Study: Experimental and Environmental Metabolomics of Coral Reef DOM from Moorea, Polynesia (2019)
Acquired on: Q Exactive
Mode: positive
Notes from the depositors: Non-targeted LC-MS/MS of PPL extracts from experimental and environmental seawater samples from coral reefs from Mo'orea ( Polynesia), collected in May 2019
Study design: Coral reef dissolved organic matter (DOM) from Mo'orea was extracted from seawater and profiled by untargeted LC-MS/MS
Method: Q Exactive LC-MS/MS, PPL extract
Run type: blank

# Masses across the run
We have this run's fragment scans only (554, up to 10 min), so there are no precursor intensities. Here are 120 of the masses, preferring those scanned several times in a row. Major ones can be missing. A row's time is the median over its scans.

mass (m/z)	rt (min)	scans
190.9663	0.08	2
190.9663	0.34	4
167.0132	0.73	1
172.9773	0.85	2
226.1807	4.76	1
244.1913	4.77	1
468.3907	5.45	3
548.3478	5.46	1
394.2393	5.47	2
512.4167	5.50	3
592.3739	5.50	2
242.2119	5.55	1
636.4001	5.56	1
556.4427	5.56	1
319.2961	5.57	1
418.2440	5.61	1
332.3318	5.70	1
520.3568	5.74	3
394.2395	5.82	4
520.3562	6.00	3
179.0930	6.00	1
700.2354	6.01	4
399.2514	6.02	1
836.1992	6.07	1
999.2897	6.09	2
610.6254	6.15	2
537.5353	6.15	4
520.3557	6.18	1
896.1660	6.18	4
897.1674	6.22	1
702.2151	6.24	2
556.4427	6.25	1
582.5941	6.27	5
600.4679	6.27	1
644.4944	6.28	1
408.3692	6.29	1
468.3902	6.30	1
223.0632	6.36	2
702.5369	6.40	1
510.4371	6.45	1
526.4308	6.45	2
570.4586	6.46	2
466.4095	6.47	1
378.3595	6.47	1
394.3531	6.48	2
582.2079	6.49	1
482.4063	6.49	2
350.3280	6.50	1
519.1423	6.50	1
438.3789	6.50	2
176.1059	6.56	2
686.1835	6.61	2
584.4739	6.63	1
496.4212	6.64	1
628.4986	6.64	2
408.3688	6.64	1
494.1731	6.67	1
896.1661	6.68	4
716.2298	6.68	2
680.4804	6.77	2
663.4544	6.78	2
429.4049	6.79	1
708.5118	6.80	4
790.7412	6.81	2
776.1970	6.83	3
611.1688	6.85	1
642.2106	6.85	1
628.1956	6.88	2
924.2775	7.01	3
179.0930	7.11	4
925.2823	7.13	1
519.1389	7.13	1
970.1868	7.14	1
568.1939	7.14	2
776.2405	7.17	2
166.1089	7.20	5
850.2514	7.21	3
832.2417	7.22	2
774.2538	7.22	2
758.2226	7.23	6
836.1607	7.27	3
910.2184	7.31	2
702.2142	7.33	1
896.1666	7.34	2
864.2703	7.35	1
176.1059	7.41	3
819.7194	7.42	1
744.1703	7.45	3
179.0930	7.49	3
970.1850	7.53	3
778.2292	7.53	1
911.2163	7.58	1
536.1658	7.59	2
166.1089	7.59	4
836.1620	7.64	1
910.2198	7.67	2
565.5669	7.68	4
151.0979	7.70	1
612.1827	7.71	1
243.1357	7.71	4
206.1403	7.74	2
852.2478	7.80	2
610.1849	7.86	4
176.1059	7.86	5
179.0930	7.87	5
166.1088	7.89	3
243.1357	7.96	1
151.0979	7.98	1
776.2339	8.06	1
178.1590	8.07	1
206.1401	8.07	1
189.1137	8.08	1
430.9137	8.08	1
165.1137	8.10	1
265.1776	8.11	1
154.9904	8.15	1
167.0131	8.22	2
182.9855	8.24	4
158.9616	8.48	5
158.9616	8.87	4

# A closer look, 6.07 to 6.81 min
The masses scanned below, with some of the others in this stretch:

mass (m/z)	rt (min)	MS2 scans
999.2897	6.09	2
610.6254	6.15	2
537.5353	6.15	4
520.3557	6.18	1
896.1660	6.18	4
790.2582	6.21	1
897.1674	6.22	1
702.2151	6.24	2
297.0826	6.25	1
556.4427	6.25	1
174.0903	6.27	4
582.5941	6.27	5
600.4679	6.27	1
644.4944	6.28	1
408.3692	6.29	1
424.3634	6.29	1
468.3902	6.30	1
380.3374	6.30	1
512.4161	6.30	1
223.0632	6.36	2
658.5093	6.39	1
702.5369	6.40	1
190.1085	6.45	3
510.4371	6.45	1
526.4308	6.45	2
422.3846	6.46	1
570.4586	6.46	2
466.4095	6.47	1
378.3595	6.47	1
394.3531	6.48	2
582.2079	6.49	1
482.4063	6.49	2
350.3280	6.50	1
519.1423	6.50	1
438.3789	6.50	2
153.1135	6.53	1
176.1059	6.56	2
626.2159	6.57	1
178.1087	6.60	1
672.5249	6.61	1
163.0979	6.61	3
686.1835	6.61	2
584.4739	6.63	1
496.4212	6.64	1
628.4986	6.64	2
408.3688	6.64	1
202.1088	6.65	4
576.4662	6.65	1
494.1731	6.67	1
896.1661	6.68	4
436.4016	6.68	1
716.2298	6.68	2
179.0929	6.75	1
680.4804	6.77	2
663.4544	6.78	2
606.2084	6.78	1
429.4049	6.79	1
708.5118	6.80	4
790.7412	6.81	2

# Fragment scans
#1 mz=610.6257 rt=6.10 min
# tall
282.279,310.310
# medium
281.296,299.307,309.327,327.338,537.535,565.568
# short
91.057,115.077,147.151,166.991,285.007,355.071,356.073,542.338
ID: Mass differences fit C2H7N to 565.568. Tentative formulas, best first: C38H80N3O2+ 0.80. If right, neutral C38H79N3O2, [M+H]+. Assuming C38H80N3O2+: assigned ions: 565.568 C36H73N2O2+, 537.535 C34H69N2O2+, 327.338 C20H43N2O+, 310.310 C20H40NO+, 309.327 C20H41N2+, 299.307 C18H39N2O+, 282.279 C18H36NO+, 281.296 C18H37N2+.

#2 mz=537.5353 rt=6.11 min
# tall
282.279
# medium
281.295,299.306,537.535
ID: Likely N-[2-(hexadecanoylamino)ethyl]hexadecanamide, CCCCCCCCCCCCCCCC(=O)NCCNC(=O)CCCCCCCCCCCCCCC or a close isomer (C34H68N2O2, [M+H]+). Confidence 0.73. Likely class: Fatty Acyls.
Fragment ions: 281.295 C18H37N2+; 282.279 C18H36NO+; 299.306 C18H39N2O+; 537.535 C34H69N2O2+ precursor

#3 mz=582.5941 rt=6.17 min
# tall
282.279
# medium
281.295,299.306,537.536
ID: Tentatively N-[2-(hexadecanoylamino)ethyl]octadecanamide, CCCCCCCCCCCCCCCCCC(=O)NCCNC(=O)CCCCCCCCCCCCCCC or a related isomer (C36H72N2O2, [M+NH4]+). Confidence 0.65.
Fragment ions: 281.295 C18H37N2+; 282.279 C18H36NO+; 299.306 C18H39N2O+; 537.536 C34H69N2O2+

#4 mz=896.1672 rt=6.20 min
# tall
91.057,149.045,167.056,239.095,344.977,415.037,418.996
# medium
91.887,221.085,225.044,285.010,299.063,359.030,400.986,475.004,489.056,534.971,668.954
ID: Likely siloxane background ion. This scan alone may not settle the call. Confidence 0.93.

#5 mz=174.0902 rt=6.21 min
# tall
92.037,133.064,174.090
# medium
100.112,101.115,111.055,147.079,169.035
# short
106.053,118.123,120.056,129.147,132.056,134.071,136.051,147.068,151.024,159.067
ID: Mass differences fit HCN to 147.079. Fragments with one fitting formula: 159.067 C8H7N4+, 134.071 C7H8N3+, 100.112 C6H14N+.

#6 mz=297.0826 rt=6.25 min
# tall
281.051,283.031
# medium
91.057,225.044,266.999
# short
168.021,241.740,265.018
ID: Likely iron adduct ion: FeC10H25O4S+. Confidence 0.68.

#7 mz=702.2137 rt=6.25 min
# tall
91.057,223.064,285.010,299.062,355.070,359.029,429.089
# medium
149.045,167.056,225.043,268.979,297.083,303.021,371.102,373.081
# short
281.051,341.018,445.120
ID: Likely siloxane background ion. Confidence 0.95.

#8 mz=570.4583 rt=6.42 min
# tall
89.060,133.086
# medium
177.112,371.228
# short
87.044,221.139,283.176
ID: Likely formula C29H60O9 ([M+NH4]+, ion C29H64NO9+). Confidence 0.96. Likely class: Organooxygen compounds.
Fragment ions: 87.044 C4H7O2+; 89.060 C4H9O2+; 133.086 C6H13O3+; 177.112 C8H17O4+; 283.176 C12H27O7+; 371.228 C16H35O9+
Structure candidates for C29H60O9 [M+NH4]+, most likely first: 26% CCCCCCCCCCCC(C)OCCOCCOCCOCCOCCOCCOCCOCCO; 14% CCCCCCCCCCCCCOCCOCCOCCOCCOCCOCCOCCOCCO; 4% CCCCCCCCCCC(CC)OCCOCCOCCOCCOCCOCCOCCOCCO (in silico); 3% CCCCCCC(CCCCCC)OCCOCCOCCOCCOCCOCCOCCOCCO (in silico); 53% other

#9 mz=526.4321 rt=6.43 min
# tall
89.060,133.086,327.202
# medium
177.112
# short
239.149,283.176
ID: Likely formula C27H56O8 ([M+NH4]+, ion C27H60NO8+). Confidence 0.99. Likely class: Organooxygen compounds.
Fragment ions: 327.202 C14H31O8+
Structure candidates for C27H56O8 [M+NH4]+, most likely first: 19% CCCCCCCCCCCCCOCCOCCOCCOCCOCCOCCOCCO; 10% CCCCCCCCCCCC(C)OCCOCCOCCOCCOCCOCCOCCO (in silico); 71% other

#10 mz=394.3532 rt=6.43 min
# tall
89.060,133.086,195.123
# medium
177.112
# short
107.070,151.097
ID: Likely formula C21H44O5 ([M+NH4]+, ion C21H48NO5+). Confidence 0.98. Likely class: Organooxygen compounds.
Fragment ions: 107.070 C4H11O3+; 151.097 C6H15O4+; 195.123 C8H19O5+
Structure candidates for C21H44O5 [M+NH4]+, most likely first: 13% 2-[2-[2-(2-tridecoxyethoxy)ethoxy]ethoxy]ethanol, CCCCCCCCCCCCCOCCOCCOCCOCCO; 6% 2-[2-[2-(2-tridecan-7-yloxyethoxy)ethoxy]ethoxy]ethanol, CCCCCCC(CCCCCC)OCCOCCOCCOCCO; 4% CCCCCCCCCCCC(C)OCCOCCOCCOCCO (in silico); 77% other

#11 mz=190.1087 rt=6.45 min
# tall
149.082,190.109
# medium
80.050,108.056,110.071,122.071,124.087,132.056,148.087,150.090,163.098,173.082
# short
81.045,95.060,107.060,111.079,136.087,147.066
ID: Composition C9H12N5+; not identified further. Confidence 0.99.
Fragment ions: 80.050 C5H6N+; 81.045 C4H5N2+; 95.060 C5H7N2+; 107.060 C6H7N2+; 108.056 C5H6N3+; 110.071 C5H8N3+; 122.071 C6H8N3+; 124.087 C6H10N3+; 132.056 C7H6N3+; 136.087 C7H10N3+; 147.066 C7H7N4+; 148.087 C8H10N3+; 149.082 C7H9N4+; 150.090 C7H10N4+•; 163.098 C8H11N4+; 173.082 C9H9N4+; 190.109 C9H12N5+ precursor

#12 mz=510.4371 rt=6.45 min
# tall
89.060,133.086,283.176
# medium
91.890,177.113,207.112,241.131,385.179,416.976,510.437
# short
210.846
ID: Likely formula C27H56O7 ([M+NH4]+, ion C27H60NO7+). Confidence 0.93.
Fragment ions: 283.176 C12H27O7+; 510.437 C27H60NO7+ precursor
Structure candidates for C27H56O7 [M+NH4]+, most likely first: 36% CCCCCCCCCCCCCCCOCCOCCOCCOCCOCCOCCO; 7% CCCCCCCCCCCCCC(C)OCCOCCOCCOCCOCCOCCO (in silico); 57% other

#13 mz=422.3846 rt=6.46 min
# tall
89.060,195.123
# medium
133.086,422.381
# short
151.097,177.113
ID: Likely formula C23H48O5 ([M+NH4]+, ion C23H52NO5+). Confidence 0.93.
Fragment ions: 195.123 C8H19O5+; 422.381 C23H52NO5+ precursor
Structure candidates for C23H48O5 [M+NH4]+, most likely first: 48% 2-[2-[2-(2-pentadecoxyethoxy)ethoxy]ethoxy]ethanol, CCCCCCCCCCCCCCCOCCOCCOCCOCCO; 52% other

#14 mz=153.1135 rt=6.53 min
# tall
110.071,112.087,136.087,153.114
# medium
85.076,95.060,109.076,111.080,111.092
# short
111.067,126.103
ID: Composition C7H13N4+; not identified further. Confidence 1.00.
Fragment ions: 85.076 C4H9N2+; 95.060 C5H7N2+; 109.076 C6H9N2+; 110.071 C5H8N3+; 111.092 C6H11N2+; 112.087 C5H10N3+; 126.103 C6H12N3+; 136.087 C7H10N3+; 153.114 C7H13N4+ precursor

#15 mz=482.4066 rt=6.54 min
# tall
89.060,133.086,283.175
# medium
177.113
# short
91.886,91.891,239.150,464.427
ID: Likely formula C25H52O7 ([M+NH4]+, ion C25H56NO7+). Confidence 0.92. Likely class: Organooxygen compounds.
Fragment ions: 283.175 C12H27O7+
Structure candidates for C25H52O7 [M+NH4]+, most likely first: 28% CCCCCCCCCCCCCOCCOCCOCCOCCOCCOCCO; 6% CCCCCCCCCCCC(C)OCCOCCOCCOCCOCCOCCO (in silico); 66% other

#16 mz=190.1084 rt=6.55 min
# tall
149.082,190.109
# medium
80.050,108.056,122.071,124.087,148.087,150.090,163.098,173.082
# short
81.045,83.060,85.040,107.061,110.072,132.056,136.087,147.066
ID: Composition C9H12N5+; not identified further. Confidence 0.99.
Fragment ions: 80.050 C5H6N+; 81.045 C4H5N2+; 107.061 C6H7N2+; 108.056 C5H6N3+; 110.072 C5H8N3+; 122.071 C6H8N3+; 124.087 C6H10N3+; 132.056 C7H6N3+; 147.066 C7H7N4+; 148.087 C8H10N3+; 149.082 C7H9N4+; 150.090 C7H10N4+•; 163.098 C8H11N4+; 173.082 C9H9N4+; 190.109 C9H12N5+ precursor

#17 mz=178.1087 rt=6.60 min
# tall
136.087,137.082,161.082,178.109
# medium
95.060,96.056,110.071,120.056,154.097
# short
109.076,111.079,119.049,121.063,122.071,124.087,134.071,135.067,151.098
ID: Composition C8H12N5+; not identified further. Confidence 1.00.
Fragment ions: 95.060 C5H7N2+; 96.056 C4H6N3+; 110.071 C5H8N3+; 120.056 C6H6N3+; 122.071 C6H8N3+; 124.087 C6H10N3+; 135.067 C6H7N4+; 136.087 C7H10N3+; 137.082 C6H9N4+; 151.098 C7H11N4+; 161.082 C8H9N4+; 178.109 C8H12N5+ precursor

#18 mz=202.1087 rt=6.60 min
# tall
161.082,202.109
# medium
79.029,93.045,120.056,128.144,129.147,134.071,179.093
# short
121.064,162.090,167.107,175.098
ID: Composition C10H12N5+; not identified further. Confidence 0.99.
Fragment ions: 79.029 C4H3N2+; 93.045 C5H5N2+; 120.056 C6H6N3+; 134.071 C7H8N3+; 161.082 C8H9N4+; 175.098 C9H11N4+; 202.109 C10H12N5+ precursor

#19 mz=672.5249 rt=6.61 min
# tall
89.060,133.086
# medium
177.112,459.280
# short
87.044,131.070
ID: Likely formula C34H70O11 ([M+NH4]+, ion C34H74NO11+). Confidence 0.92. Likely class: Organooxygen compounds.
Fragment ions: 87.044 C4H7O2+; 89.060 C4H9O2+; 133.086 C6H13O3+; 177.112 C8H17O4+; 459.280 C20H43O11+
Structure candidates for C34H70O11 [M+NH4]+, most likely first: 28% CCCCCCCCCCCCCCOCCOCCOCCOCCOCCOCCOCCOCCOCCOCCO; 5% CCCCCCCCCCCCC(C)OCCOCCOCCOCCOCCOCCOCCOCCOCCOCCO (in silico); 67% other

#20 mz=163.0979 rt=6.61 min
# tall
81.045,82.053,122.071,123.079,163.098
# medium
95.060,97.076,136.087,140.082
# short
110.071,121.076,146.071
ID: Composition C8H11N4+; not identified further. Confidence 1.00.
Fragment ions: 81.045 C4H5N2+; 95.060 C5H7N2+; 97.076 C5H9N2+; 122.071 C6H8N3+; 123.079 C6H9N3+•; 136.087 C7H10N3+; 146.071 C8H8N3+; 163.098 C8H11N4+ precursor

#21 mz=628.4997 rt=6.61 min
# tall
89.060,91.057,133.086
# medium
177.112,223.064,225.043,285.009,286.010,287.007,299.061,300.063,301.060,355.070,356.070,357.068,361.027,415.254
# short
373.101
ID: Likely formula C32H66O10 ([M+NH4]+, ion C32H70NO10+). Confidence 0.93.
Fragment ions: 89.060 C4H9O2+; 133.086 C6H13O3+; 177.112 C8H17O4+; 415.254 C18H39O10+
Structure candidates for C32H66O10 [M+NH4]+, most likely first: 28% CCCCCCCCCCCCCCOCCOCCOCCOCCOCCOCCOCCOCCOCCO; 72% other

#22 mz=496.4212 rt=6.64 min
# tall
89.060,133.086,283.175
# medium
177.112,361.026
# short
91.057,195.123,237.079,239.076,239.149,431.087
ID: Likely formula C26H54O7 ([M+NH4]+, ion C26H58NO7+). Confidence 0.90. Likely class: Organooxygen compounds.
Fragment ions: 195.123 C8H19O5+; 239.149 C10H23O6+; 283.175 C12H27O7+

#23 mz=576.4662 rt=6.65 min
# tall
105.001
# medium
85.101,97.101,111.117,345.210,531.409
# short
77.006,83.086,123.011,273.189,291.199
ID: Likely formula C32H62O5S ([M+NH4]+, ion C32H66NO5S+). Confidence 0.95. Likely class: Carboxylic acids and derivatives.
Fragment ions: 83.086 C6H11+; 85.101 C6H13+; 97.101 C7H13+; 105.001 C3H5O2S+; 111.117 C8H15+; 123.011 C3H7O3S+; 273.189 C15H29O2S+; 291.199 C15H31O3S+; 531.409 C30H59O5S+

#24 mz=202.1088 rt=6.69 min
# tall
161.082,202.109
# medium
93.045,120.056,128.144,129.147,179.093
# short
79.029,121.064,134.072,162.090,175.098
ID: Composition C10H12N5+; not identified further. Confidence 0.99.
Fragment ions: 79.029 C4H3N2+; 93.045 C5H5N2+; 120.056 C6H6N3+; 134.072 C7H8N3+; 161.082 C8H9N4+; 175.098 C9H11N4+; 202.109 C10H12N5+ precursor

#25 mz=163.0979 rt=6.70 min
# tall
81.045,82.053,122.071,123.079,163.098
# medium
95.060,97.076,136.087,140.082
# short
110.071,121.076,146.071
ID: Composition C8H11N4+; not identified further. Confidence 1.00.
Fragment ions: 81.045 C4H5N2+; 95.060 C5H7N2+; 97.076 C5H9N2+; 121.076 C7H9N2+; 122.071 C6H8N3+; 123.079 C6H9N3+•; 136.087 C7H10N3+; 163.098 C8H11N4+ precursor

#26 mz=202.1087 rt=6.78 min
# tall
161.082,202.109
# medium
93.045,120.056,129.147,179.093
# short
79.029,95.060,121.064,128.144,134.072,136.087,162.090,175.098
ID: Composition C10H12N5+; not identified further. Confidence 0.99.
Fragment ions: 79.029 C4H3N2+; 93.045 C5H5N2+; 120.056 C6H6N3+; 134.072 C7H8N3+; 161.082 C8H9N4+; 175.098 C9H11N4+; 202.109 C10H12N5+ precursor

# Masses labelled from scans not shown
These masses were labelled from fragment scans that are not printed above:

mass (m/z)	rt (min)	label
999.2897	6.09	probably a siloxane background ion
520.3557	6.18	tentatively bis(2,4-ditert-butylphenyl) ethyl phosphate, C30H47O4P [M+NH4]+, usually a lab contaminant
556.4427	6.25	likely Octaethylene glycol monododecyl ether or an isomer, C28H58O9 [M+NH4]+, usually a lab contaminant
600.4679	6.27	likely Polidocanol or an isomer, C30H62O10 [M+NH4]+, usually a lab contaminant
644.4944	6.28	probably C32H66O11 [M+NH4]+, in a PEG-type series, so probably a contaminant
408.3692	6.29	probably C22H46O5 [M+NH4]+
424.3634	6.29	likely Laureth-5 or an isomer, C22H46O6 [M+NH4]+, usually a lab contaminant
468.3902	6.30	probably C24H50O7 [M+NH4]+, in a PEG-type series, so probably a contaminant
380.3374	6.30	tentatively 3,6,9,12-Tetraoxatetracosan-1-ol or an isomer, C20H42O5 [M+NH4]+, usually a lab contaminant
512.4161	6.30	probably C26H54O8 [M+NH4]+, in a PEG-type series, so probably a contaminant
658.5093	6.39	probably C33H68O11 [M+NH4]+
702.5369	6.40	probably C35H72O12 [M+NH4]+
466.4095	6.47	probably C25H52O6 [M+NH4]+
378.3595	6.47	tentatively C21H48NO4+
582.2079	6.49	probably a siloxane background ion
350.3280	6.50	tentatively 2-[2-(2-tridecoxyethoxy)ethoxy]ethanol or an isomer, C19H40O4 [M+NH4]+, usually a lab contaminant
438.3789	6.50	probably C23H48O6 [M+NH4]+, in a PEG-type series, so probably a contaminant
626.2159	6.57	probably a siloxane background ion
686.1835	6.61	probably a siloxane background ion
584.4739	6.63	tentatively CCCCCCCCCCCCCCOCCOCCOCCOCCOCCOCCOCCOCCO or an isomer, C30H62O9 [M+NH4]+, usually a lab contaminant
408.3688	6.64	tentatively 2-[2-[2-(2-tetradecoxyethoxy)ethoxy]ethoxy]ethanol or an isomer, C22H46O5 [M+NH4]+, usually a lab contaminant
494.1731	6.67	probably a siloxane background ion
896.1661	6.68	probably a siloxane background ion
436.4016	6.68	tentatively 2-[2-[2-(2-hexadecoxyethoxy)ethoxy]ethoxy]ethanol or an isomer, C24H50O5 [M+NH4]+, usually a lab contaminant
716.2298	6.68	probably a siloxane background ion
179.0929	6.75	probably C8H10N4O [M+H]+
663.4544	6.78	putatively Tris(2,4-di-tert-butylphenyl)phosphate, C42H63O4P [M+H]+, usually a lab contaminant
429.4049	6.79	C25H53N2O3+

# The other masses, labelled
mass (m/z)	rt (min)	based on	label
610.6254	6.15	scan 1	unknown
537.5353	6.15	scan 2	likely N-[2-(hexadecanoylamino)ethyl]hexadecanamide or an isomer, C34H68N2O2 [M+H]+, usually a lab contaminant
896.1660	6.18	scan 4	probably a siloxane background ion
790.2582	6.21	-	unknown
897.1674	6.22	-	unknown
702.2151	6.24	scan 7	probably a siloxane background ion
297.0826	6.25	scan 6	probably an iron adduct ion
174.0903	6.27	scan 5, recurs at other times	unknown (perhaps background, or a peak's tail)
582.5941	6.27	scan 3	tentatively N-[2-(hexadecanoylamino)ethyl]octadecanamide or an isomer, C36H72N2O2 [M+NH4]+, usually a lab contaminant
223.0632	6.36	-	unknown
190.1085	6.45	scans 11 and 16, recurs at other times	C9H12N5+ (perhaps background, or a peak's tail)
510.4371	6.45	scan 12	probably C27H56O7 [M+NH4]+
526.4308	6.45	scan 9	probably C27H56O8 [M+NH4]+, in a PEG-type series, so probably a contaminant
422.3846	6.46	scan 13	probably C23H48O5 [M+NH4]+
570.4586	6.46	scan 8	probably C29H60O9 [M+NH4]+, in a PEG-type series, so probably a contaminant
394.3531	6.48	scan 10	probably C21H44O5 [M+NH4]+, in a PEG-type series, so probably a contaminant
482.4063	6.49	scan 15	probably C25H52O7 [M+NH4]+, in a PEG-type series, so probably a contaminant
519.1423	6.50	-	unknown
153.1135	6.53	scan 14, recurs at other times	C7H13N4+ (perhaps background, or a peak's tail)
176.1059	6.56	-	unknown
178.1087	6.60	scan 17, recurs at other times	C8H12N5+ (perhaps background, or a peak's tail)
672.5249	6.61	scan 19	probably C34H70O11 [M+NH4]+, in a PEG-type series, so probably a contaminant
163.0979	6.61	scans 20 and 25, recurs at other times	C8H11N4+ (perhaps background, or a peak's tail)
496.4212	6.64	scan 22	probably C26H54O7 [M+NH4]+, in a PEG-type series, so probably a contaminant
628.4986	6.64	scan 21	probably C32H66O10 [M+NH4]+, in a PEG-type series, so probably a contaminant
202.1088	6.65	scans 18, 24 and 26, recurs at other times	C10H12N5+ (perhaps background, or a peak's tail)
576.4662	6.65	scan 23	probably C32H62O5S [M+NH4]+
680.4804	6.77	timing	probably [M+NH4]+ of the molecule that gives 663.4544 (putatively Tris(2,4-di-tert-butylphenyl)phosphate), usually a lab contaminant
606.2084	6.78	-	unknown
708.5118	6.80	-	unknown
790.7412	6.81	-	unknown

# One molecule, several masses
- At 6.78 min, 2 masses probably come from one molecule, putatively Tris(2,4-di-tert-butylphenyl)phosphate (C42H63O4P), usually a lab contaminant: 663.4544 [M+H]+ and 680.4804 [M+NH4]+.